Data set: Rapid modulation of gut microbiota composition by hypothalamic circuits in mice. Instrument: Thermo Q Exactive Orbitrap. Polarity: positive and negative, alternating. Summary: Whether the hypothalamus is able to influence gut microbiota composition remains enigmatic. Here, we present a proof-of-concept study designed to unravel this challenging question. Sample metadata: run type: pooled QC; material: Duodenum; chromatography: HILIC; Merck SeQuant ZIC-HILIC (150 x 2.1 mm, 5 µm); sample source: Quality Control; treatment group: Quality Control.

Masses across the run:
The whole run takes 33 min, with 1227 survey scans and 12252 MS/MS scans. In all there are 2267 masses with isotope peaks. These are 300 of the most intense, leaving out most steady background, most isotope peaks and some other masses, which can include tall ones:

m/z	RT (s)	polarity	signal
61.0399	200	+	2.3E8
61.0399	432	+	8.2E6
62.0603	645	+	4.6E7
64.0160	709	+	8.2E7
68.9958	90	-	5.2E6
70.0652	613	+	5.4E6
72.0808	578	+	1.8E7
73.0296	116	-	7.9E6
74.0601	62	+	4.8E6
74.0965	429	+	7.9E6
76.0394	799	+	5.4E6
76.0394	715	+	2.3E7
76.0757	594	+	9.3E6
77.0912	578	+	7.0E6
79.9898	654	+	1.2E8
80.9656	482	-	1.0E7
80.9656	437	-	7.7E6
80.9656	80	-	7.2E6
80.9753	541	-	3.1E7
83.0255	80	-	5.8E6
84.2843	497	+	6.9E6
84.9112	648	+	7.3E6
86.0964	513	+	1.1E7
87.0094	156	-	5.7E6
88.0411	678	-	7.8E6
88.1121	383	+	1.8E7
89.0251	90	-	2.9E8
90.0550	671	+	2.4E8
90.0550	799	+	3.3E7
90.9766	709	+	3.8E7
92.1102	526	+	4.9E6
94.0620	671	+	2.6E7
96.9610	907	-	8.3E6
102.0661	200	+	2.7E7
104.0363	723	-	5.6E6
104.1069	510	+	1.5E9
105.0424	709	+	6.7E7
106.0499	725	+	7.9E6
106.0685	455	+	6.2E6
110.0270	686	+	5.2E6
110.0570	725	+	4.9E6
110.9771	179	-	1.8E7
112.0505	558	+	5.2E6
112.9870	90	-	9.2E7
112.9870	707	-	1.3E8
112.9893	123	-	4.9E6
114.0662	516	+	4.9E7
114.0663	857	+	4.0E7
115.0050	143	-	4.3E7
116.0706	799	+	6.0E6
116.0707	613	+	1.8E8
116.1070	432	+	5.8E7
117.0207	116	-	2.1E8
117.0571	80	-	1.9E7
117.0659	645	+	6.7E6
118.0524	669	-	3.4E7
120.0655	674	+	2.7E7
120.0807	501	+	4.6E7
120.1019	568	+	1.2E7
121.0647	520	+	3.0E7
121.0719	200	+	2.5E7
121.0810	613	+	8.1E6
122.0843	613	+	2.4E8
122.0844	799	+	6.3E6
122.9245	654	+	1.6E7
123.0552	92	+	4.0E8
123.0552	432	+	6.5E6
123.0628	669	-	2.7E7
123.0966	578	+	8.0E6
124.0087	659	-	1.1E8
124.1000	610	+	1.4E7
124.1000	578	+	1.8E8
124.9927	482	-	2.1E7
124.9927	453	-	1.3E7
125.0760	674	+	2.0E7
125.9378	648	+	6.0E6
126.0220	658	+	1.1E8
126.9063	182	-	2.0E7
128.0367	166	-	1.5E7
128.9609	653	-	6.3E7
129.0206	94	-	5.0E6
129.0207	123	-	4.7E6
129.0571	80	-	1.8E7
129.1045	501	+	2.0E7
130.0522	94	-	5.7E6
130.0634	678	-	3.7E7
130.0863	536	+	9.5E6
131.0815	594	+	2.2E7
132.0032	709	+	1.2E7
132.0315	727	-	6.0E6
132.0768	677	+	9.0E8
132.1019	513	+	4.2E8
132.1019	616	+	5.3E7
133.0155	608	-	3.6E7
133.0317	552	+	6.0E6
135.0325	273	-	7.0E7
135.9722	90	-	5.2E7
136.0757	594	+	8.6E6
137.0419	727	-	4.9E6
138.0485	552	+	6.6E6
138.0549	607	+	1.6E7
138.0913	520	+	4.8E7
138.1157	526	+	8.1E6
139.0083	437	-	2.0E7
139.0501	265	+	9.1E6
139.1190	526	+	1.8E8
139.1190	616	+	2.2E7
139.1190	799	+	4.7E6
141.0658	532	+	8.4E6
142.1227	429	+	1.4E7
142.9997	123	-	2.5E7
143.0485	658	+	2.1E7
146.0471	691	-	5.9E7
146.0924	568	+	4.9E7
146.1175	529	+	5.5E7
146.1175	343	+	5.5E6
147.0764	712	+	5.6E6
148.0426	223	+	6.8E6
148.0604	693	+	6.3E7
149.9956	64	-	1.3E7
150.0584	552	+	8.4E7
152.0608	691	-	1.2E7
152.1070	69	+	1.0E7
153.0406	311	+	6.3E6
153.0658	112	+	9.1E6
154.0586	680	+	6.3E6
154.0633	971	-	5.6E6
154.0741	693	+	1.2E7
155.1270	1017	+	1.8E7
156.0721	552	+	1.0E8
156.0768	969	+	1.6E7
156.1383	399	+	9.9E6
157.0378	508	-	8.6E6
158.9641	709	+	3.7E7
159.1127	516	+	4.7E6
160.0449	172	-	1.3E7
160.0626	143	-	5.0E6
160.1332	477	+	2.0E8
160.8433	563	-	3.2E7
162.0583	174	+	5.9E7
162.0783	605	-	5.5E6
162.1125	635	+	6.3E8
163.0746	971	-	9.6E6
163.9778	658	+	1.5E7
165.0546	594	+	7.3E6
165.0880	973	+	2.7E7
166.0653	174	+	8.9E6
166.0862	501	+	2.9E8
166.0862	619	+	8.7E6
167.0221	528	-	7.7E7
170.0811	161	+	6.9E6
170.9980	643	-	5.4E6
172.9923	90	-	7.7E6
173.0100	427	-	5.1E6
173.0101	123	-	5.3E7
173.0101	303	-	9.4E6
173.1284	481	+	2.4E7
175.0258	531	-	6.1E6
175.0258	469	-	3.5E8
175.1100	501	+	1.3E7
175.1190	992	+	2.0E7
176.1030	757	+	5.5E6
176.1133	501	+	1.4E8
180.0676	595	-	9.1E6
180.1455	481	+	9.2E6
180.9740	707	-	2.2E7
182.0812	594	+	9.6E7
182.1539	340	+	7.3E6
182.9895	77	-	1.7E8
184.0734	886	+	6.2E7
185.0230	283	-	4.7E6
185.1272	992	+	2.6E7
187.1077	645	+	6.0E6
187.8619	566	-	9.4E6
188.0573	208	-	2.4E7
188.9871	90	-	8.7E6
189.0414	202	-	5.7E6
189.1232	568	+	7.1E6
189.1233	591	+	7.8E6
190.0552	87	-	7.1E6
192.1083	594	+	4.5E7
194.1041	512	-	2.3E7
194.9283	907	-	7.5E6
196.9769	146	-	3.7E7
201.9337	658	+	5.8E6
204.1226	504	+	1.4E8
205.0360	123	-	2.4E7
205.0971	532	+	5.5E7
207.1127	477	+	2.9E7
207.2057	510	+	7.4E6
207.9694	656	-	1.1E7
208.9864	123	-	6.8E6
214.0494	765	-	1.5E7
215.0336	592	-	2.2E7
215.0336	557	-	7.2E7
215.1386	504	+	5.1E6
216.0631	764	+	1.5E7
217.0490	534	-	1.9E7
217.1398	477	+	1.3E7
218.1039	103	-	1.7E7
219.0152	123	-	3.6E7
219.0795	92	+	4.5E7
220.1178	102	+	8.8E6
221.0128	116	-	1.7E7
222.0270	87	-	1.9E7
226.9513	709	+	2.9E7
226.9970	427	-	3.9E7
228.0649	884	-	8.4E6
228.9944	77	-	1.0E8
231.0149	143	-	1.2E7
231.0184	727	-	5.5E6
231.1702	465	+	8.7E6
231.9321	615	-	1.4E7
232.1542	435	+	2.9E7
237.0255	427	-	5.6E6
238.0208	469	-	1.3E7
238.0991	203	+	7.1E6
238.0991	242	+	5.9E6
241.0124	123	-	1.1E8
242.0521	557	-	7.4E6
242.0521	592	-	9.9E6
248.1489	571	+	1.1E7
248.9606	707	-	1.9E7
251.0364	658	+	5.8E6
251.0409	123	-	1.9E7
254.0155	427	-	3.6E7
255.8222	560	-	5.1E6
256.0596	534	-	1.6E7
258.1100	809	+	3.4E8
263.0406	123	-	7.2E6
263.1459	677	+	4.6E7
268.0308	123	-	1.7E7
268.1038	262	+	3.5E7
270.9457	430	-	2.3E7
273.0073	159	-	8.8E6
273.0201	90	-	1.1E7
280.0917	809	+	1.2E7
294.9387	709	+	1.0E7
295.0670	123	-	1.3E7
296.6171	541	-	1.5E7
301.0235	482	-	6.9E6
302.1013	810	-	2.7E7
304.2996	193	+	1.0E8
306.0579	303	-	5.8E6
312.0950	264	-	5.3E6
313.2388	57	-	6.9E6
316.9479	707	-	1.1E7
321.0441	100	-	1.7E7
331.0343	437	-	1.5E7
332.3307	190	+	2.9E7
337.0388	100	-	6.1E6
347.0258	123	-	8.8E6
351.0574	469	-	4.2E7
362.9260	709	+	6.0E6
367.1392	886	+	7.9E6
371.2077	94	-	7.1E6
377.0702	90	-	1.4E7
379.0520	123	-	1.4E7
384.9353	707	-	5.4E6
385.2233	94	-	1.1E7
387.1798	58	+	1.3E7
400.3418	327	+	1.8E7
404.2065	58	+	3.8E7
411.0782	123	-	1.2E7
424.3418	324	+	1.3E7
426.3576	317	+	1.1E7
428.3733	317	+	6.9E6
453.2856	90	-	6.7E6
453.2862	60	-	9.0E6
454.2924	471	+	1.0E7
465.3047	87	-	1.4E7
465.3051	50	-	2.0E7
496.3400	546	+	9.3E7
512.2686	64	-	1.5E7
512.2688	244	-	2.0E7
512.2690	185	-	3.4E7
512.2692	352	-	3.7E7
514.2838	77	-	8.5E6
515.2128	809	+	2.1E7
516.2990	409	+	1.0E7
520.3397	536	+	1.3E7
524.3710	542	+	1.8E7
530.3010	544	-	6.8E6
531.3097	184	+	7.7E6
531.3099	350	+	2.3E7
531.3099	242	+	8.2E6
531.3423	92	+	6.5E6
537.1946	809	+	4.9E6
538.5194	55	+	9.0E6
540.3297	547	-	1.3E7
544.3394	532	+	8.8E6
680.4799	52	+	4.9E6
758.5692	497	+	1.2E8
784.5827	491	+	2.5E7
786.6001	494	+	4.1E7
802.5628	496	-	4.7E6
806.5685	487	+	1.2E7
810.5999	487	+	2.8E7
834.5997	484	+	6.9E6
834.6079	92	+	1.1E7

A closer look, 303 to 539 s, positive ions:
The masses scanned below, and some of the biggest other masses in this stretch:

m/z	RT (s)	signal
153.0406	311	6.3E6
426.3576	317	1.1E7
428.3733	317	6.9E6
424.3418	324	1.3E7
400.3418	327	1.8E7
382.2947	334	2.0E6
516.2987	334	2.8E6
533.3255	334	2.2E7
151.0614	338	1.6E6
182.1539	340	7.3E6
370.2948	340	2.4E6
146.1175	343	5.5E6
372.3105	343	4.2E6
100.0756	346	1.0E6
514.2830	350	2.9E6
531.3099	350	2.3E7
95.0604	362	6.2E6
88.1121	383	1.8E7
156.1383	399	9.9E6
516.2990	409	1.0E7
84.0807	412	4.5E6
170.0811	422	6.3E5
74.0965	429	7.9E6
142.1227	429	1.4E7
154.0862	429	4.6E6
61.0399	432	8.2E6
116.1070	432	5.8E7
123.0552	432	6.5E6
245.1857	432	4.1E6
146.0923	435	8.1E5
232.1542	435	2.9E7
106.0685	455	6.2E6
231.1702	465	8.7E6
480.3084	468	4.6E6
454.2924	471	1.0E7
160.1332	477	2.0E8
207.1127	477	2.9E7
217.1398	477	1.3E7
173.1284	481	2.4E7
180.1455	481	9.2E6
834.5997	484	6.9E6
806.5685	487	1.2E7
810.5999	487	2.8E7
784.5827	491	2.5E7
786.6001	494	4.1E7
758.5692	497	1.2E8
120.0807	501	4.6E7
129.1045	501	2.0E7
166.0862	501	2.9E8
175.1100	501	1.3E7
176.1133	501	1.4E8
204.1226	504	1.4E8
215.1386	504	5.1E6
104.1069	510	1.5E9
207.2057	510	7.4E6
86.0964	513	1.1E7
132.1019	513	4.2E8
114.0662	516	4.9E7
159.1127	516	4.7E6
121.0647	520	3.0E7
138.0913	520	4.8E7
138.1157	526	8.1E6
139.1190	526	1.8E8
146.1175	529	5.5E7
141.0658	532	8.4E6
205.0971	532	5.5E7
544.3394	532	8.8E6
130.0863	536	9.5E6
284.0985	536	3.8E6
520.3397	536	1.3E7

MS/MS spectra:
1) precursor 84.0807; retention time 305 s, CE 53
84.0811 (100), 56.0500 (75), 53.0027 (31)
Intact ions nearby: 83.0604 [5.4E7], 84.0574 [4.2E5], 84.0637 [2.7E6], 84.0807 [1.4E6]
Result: Composition C5H10N+; not identified further.
Ranked candidates for C5H11NO [M+H-H2O]+:
  Isovaleramide, CC(C)CC(N)=O: 0.20
  N-Butylformamide, CCCCNC=O: 0.05
  none of these: 0.75

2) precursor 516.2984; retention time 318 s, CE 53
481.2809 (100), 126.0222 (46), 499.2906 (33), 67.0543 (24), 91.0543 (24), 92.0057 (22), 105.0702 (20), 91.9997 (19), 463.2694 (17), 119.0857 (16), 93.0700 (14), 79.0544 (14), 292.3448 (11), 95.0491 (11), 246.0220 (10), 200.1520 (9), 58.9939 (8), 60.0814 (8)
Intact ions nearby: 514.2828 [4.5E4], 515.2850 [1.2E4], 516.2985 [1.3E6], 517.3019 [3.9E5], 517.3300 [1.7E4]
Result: Composition C26H46NO7S+; not identified further.

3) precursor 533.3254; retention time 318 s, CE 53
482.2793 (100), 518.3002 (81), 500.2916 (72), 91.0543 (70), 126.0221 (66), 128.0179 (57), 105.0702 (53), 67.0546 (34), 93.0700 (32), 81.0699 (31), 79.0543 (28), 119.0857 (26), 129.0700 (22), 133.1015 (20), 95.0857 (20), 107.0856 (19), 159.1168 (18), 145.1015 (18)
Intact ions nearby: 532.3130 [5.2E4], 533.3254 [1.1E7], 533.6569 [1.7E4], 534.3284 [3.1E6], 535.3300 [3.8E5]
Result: Tentative composition C26H49N2O7S+.

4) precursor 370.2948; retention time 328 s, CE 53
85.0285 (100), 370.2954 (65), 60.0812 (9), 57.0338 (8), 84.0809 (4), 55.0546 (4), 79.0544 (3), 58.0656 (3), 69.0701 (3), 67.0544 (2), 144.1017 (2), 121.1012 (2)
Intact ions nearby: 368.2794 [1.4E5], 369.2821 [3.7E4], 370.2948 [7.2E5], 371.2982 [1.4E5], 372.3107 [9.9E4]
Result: Fragments: 85.0285 C4H5O2+, 84.0809 C5H10N+, 60.0812 C3H10N+, 57.0338 C3H5O+, 55.0546 C4H7+. Ion C21H40NO4+, likely [M]+ of C21H40NO4; structure open.

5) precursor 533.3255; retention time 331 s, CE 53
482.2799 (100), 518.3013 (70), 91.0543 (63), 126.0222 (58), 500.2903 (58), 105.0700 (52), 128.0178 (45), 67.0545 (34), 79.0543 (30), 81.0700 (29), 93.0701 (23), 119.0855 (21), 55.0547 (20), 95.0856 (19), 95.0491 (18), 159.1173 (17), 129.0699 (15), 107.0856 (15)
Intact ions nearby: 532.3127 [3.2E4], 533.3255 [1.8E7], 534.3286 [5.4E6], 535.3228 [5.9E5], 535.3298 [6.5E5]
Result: Tentative composition C26H49N2O7S+.

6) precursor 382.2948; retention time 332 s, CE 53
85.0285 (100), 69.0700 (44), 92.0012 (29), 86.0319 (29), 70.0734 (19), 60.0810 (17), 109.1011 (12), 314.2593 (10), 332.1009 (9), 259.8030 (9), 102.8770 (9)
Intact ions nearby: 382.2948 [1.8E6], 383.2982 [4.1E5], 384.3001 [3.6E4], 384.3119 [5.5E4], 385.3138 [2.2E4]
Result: Composition C22H40NO4+; not identified further. Class: Fatty Acyls.

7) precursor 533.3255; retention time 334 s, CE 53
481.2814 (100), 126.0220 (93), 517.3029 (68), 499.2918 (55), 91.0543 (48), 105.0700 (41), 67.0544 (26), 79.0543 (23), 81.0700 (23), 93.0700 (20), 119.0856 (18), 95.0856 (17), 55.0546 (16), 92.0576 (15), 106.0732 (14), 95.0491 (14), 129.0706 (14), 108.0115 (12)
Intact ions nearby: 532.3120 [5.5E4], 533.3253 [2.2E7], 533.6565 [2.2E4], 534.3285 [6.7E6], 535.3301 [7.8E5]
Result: Assigned ions: 126.0220 C2H8NO3S+, 91.0543 C7H7+. Tentative composition C26H49N2O7S+.

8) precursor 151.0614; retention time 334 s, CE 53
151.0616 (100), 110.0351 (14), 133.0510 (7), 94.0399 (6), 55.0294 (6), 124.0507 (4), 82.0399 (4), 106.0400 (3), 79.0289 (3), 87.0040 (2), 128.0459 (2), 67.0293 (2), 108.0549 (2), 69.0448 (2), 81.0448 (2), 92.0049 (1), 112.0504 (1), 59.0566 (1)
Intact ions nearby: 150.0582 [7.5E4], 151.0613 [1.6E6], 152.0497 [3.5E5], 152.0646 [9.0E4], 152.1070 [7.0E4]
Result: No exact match. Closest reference: Hypoxanthine, O=c1[nH]cnc2[nH]cnc12 ([M+H]+ 137.0458), shifted by +14.0157 (+CH2). (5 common, 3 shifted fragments) Likely C6H6N4O, observed as [M+H]+. The link is tentative.

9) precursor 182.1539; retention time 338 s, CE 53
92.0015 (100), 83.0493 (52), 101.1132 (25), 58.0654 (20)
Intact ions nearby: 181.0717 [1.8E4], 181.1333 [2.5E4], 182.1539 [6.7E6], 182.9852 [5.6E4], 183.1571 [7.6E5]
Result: Composition C11H20NO+; not identified further. Some main peaks are unassigned, so the spectrum may be mixed.

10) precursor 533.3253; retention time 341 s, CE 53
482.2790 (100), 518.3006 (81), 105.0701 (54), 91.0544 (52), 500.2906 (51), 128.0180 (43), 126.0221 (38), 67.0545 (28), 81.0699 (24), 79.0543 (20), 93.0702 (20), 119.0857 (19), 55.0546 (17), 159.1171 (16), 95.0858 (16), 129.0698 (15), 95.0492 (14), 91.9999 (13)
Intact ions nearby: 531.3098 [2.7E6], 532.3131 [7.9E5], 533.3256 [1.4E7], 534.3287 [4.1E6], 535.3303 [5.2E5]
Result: Tentative composition C26H49N2O7S+.

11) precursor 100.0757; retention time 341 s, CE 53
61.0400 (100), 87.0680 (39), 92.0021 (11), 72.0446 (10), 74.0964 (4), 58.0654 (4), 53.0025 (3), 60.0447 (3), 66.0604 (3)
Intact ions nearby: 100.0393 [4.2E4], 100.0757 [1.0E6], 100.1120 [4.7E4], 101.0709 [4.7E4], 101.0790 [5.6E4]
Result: Composition C5H10NO+; not identified further. Some main peaks are unassigned, so the spectrum may be mixed.

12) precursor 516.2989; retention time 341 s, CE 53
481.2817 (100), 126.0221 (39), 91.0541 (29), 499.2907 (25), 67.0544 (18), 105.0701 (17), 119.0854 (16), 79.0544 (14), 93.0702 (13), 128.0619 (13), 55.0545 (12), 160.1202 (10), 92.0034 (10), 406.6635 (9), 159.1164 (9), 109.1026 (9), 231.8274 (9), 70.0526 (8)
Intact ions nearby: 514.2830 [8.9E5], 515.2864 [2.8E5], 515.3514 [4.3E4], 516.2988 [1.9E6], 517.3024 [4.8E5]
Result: Composition C26H46NO7S+; not identified further.

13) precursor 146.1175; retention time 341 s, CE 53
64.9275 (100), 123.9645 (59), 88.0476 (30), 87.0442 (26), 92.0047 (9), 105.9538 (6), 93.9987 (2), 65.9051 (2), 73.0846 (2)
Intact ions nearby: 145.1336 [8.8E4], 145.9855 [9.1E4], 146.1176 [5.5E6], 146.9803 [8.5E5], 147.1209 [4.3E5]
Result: Composition C7H16NO2+; not identified further. Some main peaks are unassigned, so the spectrum may be mixed.

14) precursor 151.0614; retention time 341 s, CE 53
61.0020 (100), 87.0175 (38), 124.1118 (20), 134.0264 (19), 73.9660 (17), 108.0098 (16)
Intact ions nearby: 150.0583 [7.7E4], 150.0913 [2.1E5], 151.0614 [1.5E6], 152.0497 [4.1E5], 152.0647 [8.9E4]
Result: Composition C6H7N4O+; not identified further. This scan alone may not settle the call. Some main peaks are unassigned, so the spectrum may be mixed.

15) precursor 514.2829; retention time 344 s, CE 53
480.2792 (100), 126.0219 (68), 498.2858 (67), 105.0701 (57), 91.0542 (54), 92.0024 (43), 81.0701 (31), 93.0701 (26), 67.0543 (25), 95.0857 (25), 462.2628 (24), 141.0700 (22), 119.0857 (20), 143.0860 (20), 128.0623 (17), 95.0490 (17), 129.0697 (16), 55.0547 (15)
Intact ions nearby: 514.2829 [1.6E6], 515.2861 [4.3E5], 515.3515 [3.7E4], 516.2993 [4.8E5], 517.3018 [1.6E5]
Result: Tentative composition C26H44NO7S+. This scan alone may not settle the call.

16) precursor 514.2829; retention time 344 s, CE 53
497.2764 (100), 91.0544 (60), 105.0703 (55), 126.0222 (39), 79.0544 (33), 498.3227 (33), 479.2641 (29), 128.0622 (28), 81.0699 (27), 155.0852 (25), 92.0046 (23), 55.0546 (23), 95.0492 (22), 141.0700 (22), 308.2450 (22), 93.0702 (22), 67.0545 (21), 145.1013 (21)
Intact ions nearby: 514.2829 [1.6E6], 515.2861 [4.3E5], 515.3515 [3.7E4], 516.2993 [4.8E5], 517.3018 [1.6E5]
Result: Tentative composition C26H44NO7S+. This scan alone may not settle the call.

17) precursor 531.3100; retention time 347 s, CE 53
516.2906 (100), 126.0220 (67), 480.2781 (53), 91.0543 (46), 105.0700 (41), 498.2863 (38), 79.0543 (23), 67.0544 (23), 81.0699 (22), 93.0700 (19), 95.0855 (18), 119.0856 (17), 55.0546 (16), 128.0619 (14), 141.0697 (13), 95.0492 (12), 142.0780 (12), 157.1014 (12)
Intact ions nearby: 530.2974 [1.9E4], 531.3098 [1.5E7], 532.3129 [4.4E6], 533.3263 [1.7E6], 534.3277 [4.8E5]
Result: Tentative composition C26H47N2O7S+. This ion alone may not settle the call.

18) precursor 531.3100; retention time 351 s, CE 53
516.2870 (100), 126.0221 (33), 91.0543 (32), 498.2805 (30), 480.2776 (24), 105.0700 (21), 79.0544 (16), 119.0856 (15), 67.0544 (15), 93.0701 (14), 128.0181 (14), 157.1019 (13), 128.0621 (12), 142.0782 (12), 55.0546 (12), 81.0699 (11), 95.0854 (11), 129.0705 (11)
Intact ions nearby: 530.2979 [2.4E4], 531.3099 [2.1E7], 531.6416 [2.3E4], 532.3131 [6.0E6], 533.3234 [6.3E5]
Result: Tentative composition C26H47N2O7S+. This ion alone may not settle the call.

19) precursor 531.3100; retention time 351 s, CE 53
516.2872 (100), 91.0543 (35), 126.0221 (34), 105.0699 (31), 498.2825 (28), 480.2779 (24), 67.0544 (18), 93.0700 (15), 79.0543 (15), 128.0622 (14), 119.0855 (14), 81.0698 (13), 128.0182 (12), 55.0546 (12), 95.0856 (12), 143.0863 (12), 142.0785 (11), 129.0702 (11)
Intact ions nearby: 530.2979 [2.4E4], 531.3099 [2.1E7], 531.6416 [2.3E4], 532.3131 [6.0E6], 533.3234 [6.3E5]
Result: Tentative composition C26H47N2O7S+. This ion alone may not settle the call.

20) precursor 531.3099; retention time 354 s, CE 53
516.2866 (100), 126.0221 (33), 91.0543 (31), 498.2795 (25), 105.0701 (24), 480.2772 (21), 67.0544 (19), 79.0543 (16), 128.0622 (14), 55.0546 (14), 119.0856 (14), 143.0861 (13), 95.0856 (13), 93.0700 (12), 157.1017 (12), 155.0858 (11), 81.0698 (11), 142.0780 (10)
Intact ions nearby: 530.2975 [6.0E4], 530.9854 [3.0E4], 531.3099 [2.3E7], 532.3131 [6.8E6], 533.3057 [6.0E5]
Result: Tentative composition C26H47N2O7S+. This ion alone may not settle the call.

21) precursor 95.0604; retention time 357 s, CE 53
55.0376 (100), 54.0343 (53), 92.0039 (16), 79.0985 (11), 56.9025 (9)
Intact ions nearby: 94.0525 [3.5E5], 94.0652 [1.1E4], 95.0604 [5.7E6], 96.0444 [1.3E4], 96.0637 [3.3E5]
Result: Composition C5H7N2+; not identified further. Some main peaks are unassigned, so the spectrum may be mixed.

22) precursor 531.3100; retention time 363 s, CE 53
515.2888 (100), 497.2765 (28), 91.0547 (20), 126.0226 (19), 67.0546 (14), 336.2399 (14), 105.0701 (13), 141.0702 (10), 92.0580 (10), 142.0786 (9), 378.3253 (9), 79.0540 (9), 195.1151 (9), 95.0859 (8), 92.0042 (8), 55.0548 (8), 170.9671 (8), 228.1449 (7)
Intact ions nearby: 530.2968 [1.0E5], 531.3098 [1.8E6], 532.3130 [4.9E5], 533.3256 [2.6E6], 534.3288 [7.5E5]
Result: Tentative composition C26H47N2O7S+. This ion alone may not settle the call.

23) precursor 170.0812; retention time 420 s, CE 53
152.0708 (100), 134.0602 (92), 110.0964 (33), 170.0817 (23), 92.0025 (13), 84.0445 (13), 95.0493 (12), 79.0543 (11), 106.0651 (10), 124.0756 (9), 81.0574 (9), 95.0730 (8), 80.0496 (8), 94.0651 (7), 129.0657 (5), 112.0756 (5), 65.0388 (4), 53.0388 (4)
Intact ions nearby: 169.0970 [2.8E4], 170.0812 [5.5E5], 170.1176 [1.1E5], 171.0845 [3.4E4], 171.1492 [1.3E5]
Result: Formula C8H11NO3, ion [M+H]+. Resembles pyridoxine (Cc1ncc(CO)c(CO)c1O) but not peak for peak; possibly an isomer.

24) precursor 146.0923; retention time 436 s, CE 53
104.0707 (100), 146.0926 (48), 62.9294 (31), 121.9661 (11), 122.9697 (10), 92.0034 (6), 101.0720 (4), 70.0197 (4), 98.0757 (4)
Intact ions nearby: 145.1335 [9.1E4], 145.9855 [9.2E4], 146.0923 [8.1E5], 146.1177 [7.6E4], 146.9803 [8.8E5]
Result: Assigned product ions: 104.0707 C4H10NO2+, 101.0720 C4H9N2O+. Ion C5H12N3O2+, likely [M+H]+ of C5H11N3O2; structure open.
Ranked candidates for C5H11N3O2 [M+H]+:
  Creatine methyl ester, COC(=O)CN(C)C(=N)N: 0.13
  none of these: 0.87

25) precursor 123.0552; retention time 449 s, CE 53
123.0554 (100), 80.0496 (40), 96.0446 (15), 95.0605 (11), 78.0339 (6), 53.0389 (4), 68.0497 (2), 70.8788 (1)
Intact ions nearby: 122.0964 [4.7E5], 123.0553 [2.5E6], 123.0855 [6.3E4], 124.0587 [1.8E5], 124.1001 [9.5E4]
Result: Neutral formula C6H6N2O ([M+H]+); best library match Nicotinamide, SMILES NC(=O)c1cccnc1.

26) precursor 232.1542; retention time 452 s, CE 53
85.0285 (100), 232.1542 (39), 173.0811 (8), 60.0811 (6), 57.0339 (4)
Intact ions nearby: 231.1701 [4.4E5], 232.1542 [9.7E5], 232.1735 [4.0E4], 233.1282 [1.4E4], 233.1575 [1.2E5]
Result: Peaks explained: 173.0811 C8H13O4+, 85.0285 C4H5O2+, 60.0811 C3H10N+, 57.0339 C3H5O+. [M+H]+ of CAR 4:0, C11H21NO4 (rule-based lipid annotation).

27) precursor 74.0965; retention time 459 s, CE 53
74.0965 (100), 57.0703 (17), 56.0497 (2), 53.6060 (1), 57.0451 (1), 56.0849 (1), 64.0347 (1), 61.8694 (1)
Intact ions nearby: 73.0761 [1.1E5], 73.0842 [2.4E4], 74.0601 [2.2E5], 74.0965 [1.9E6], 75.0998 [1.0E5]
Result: Composition C4H12N+; not identified further.

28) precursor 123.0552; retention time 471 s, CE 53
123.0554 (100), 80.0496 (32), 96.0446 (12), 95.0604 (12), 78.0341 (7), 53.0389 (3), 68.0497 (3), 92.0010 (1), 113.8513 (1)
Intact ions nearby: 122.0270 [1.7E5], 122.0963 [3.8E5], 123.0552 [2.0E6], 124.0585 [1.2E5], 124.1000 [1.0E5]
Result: [M+H]+, C6H6N2O, NC(=O)c1cccnc1, Nicotinamide [level 2] Regioisomers cannot be ruled out by MS2.

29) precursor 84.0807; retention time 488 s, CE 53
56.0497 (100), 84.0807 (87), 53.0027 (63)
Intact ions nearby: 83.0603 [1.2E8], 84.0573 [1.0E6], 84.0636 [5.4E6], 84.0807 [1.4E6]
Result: Composition C5H10N+; not identified further.
Ranked candidates for C5H11NO [M+H-H2O]+:
  Isovaleramide, CC(C)CC(N)=O: 0.20
  N-Butylformamide, CCCCNC=O: 0.05
  none of these: 0.75

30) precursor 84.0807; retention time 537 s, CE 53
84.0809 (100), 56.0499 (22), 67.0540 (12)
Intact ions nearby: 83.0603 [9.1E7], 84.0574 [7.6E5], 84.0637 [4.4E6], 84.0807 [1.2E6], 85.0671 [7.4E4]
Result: Composition C5H10N+; not identified further.
Ranked candidates for C5H11NO [M+H-H2O]+:
  Prolinol, OCC1CCCN1: 0.17
  none of these: 0.83

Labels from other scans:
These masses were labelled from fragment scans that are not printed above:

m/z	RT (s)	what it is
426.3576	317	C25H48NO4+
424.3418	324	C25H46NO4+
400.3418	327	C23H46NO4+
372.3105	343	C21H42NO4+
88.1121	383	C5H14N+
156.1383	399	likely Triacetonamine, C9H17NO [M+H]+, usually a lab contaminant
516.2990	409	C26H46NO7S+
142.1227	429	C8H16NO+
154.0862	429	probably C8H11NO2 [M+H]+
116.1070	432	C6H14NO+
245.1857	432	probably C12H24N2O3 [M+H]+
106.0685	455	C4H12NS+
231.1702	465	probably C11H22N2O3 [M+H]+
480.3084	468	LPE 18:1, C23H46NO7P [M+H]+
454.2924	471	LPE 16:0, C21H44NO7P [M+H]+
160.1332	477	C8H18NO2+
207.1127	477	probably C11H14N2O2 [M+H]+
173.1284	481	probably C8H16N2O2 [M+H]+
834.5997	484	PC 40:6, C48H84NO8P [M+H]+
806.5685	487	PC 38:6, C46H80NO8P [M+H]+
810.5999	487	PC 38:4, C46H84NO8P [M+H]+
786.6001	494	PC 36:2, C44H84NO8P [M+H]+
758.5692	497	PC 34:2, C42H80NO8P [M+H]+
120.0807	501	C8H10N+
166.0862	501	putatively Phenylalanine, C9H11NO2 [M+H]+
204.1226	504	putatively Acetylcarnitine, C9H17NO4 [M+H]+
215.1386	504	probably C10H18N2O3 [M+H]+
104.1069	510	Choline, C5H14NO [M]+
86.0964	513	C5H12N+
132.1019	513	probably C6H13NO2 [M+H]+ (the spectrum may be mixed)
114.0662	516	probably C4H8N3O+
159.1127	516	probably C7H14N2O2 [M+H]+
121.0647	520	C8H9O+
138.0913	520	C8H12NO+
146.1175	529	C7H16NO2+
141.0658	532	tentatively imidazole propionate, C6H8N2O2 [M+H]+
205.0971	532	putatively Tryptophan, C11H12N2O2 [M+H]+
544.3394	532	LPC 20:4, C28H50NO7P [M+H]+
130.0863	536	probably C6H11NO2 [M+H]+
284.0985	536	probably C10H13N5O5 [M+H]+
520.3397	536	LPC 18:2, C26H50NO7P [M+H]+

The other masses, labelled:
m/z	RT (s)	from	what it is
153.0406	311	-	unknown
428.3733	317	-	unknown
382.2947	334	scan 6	C22H40NO4+
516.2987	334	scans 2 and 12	probably C26H46NO7S+
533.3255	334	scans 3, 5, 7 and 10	tentatively C26H49N2O7S+
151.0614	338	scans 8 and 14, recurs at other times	probably C6H6N4O [M+H]+ (perhaps background, or a peak's tail)
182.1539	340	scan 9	probably C11H20NO+ (the spectrum may be mixed)
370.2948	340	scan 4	probably C21H40NO4 [M]+
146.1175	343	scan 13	probably C7H16NO2+ (the spectrum may be mixed)
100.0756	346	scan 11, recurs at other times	probably C5H10NO+ (the spectrum may be mixed) (perhaps background, or a peak's tail)
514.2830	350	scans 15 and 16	tentatively C26H44NO7S+
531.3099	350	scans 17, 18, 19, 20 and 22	tentatively C26H47N2O7S+
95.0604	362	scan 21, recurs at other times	probably C5H7N2+ (the spectrum may be mixed) (perhaps background, or a peak's tail)
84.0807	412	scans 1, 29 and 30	C5H10N+
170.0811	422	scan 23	tentatively pyridoxine or an isomer, C8H11NO3 [M+H]+
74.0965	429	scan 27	C4H12N+
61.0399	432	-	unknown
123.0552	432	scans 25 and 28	putatively Nicotinamide, C6H6N2O [M+H]+
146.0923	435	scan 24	probably C5H11N3O2 [M+H]+
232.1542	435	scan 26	CAR 4:0, C11H21NO4 [M+H]+
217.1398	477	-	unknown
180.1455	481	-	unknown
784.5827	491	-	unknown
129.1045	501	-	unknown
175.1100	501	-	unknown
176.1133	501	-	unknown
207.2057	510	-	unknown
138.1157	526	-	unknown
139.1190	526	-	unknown